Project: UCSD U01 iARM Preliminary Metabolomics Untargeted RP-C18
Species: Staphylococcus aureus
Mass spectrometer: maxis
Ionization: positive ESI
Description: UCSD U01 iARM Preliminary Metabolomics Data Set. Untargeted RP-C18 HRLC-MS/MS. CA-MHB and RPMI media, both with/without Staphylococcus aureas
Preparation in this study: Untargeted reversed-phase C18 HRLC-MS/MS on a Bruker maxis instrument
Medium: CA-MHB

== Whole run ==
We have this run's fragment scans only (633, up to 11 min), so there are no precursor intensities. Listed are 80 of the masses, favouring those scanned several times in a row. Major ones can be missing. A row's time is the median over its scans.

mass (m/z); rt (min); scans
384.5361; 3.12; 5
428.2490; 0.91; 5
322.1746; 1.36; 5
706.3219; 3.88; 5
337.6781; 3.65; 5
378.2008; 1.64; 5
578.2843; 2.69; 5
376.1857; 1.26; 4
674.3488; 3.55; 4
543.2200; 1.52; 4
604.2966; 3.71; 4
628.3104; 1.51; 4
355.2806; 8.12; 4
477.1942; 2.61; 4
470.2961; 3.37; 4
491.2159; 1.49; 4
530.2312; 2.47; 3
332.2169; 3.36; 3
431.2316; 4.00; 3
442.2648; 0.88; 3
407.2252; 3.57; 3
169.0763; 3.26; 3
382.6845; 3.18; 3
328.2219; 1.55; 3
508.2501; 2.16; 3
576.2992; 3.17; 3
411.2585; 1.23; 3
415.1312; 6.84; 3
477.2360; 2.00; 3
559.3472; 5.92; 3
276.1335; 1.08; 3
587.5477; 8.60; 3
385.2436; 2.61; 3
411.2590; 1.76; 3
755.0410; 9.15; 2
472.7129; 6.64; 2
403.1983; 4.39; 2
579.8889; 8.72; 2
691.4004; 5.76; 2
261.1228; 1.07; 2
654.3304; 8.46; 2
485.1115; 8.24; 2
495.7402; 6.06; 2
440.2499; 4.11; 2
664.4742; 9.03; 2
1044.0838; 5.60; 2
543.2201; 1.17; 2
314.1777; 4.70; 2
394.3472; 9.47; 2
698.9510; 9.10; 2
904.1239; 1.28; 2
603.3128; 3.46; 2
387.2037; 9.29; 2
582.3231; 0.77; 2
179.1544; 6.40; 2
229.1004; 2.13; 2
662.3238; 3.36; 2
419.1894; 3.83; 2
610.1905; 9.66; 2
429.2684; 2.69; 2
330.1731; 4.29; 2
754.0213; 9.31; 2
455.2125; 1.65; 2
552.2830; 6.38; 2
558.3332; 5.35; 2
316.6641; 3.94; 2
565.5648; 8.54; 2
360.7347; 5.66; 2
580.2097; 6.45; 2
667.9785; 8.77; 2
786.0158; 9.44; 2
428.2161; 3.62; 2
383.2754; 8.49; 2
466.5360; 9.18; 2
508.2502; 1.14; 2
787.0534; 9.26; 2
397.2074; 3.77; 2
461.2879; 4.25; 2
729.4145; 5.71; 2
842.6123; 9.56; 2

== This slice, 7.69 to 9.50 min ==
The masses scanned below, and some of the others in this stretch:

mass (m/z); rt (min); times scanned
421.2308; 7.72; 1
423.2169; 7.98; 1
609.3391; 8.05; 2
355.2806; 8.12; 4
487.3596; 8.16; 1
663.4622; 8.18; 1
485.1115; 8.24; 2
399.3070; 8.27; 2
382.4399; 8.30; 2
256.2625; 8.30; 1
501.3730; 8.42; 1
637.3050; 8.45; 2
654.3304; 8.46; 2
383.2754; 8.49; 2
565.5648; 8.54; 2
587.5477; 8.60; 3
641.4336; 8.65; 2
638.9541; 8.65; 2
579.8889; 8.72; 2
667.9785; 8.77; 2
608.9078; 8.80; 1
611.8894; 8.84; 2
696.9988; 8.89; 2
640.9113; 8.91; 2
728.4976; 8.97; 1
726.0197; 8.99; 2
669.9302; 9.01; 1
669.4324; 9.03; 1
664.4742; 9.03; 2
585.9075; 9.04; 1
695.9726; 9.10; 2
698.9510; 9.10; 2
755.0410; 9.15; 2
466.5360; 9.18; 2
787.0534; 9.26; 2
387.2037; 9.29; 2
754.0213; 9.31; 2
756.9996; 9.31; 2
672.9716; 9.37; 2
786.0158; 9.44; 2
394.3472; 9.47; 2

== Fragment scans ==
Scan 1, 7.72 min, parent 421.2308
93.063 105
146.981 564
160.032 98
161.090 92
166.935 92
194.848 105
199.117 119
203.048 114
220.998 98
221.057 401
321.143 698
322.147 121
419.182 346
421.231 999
Tentatively Tri(butoxyethyl)phosphate, CCCCOCCOP(=O)(OCCOCCCC)OCCOCCCC (C18H39O7P, [M+Na]+).

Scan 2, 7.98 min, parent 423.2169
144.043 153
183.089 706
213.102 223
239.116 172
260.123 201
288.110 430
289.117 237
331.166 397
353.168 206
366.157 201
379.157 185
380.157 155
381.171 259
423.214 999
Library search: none. Formula candidates: C18H35N2O7S+ 0.09. Neutral losses: C3H6 to 381.171.

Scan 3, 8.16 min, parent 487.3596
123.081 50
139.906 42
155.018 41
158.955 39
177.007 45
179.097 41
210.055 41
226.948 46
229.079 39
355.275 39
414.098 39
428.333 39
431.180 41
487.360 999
Best ion formula, uncertain: C25H52NaO7+. Another ion of the same compound would help confirm this.

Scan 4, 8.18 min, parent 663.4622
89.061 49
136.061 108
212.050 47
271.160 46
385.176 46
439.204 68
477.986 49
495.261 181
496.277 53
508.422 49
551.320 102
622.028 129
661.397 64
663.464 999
Best ion formula, uncertain: C33H68NaO11+. Another ion of the same compound would help confirm this.

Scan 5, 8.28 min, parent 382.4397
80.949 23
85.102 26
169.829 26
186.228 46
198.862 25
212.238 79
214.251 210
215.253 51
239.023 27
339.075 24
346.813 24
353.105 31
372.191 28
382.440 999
Best ion formula, uncertain: C26H56N+.

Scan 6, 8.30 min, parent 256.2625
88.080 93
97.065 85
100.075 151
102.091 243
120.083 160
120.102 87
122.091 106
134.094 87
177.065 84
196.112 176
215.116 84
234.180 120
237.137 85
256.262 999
Best ion formula, uncertain: C16H34NO+. A better scan would help confirm this.

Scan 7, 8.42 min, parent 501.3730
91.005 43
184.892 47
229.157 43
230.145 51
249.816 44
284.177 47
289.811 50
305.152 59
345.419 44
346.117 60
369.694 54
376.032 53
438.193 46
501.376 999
Best ion formula, uncertain: C26H54NaO7+. Another ion of the same compound would help confirm this.

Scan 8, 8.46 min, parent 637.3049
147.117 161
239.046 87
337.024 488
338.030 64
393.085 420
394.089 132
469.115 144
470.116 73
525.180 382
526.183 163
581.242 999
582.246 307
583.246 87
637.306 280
Best ion formula, uncertain: C33H51O8P2+.
Assigned peaks:
  147.117 = C11H15+
  393.085 = C15H23O8P2+
  469.115 = C21H27O8P2+
  525.180 = C25H35O8P2+
  581.242 = C29H43O8P2+ (C4H8 lost)
  637.306 = precursor

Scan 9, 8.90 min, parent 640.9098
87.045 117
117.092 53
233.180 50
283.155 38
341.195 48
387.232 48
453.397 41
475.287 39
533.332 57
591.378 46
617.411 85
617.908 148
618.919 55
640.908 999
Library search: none. Formula: undetermined. Low-mass fragments fit 87.045 C4H7O2+.

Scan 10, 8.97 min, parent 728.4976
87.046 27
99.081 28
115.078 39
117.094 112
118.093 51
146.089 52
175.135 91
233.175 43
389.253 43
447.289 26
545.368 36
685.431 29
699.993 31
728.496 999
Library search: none. Formula: undetermined. Low-mass fragments fit 115.078 C6H11O2+, 87.046 C4H7O2+.

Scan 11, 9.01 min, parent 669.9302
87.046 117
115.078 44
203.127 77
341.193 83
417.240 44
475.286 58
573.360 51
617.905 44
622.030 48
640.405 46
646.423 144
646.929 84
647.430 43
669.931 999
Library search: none. Formula: undetermined. Low-mass fragments fit 115.078 C6H11O2+, 87.046 C4H7O2+.

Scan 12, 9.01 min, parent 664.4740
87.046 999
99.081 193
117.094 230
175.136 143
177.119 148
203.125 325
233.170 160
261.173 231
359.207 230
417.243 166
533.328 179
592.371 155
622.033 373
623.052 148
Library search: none. Formula: undetermined. Low-mass fragments fit 87.046 C4H7O2+.

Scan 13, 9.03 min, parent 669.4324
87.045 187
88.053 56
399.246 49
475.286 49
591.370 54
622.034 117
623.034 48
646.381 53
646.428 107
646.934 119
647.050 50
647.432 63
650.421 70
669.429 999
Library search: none. Formula: undetermined. Low-mass fragments fit 87.045 C4H7O2+.

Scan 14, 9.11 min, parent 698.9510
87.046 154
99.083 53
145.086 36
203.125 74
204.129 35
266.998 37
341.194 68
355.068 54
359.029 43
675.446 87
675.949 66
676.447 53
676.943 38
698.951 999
Likely siloxane background ion. A better scan would help confirm this.

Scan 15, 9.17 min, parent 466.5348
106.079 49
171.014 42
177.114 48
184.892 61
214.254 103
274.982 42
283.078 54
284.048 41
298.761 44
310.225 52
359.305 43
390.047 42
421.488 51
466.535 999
Best ion formula, uncertain: C32H68N+.

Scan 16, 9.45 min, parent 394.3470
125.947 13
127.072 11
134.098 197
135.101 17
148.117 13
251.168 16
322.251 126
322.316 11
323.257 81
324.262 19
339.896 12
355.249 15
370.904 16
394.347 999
C28H44N+; most likely C28H43N as [M+H]+. No structure assigned. A better scan would help confirm this.
Assigned peaks:
  134.098 = C9H12N+
  322.251 = C23H32N+ (C5H12 lost)
  394.347 = precursor

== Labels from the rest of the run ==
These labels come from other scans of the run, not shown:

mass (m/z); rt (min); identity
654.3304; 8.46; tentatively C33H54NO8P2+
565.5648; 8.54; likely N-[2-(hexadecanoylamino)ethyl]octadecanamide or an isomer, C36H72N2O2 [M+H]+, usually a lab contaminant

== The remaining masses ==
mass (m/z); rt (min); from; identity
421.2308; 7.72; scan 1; tentatively Tri(butoxyethyl)phosphate, C18H39O7P [M+Na]+, usually a lab contaminant
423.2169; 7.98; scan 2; unknown
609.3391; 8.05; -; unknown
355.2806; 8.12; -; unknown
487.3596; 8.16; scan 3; tentatively C25H52NaO7+
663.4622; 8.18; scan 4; tentatively C33H68NaO11+
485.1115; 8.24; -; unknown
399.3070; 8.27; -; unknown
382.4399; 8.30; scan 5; tentatively C26H56N+
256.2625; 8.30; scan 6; tentatively C16H34NO+
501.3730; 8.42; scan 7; tentatively C26H54NaO7+
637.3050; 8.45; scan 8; tentatively C33H51O8P2+
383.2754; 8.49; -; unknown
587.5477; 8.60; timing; probably [M+Na]+ of the molecule that gives 565.5648 (likely N-[2-(hexadecanoylamino)ethyl]octadecanamide or an isomer), usually a lab contaminant
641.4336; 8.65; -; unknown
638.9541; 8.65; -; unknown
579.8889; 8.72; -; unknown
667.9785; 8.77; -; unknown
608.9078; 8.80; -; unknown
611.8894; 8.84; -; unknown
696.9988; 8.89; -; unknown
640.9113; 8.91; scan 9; unknown
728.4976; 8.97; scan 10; unknown
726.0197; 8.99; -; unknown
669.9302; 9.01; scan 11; unknown
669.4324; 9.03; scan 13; unknown
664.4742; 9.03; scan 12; unknown
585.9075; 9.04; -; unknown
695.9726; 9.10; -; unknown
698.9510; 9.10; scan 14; probably a siloxane background ion
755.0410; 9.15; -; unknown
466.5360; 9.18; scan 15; tentatively C32H68N+
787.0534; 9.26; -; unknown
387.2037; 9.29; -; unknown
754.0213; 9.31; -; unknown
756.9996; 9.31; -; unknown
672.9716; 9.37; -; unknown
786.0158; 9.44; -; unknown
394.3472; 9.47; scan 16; probably C28H43N [M+H]+

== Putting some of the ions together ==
- At 8.54 min, 2 masses probably come from one molecule, likely N-[2-(hexadecanoylamino)ethyl]octadecanamide or an isomer (C36H72N2O2), usually a lab contaminant: 565.5648 [M+H]+ and 587.5477 [M+Na]+.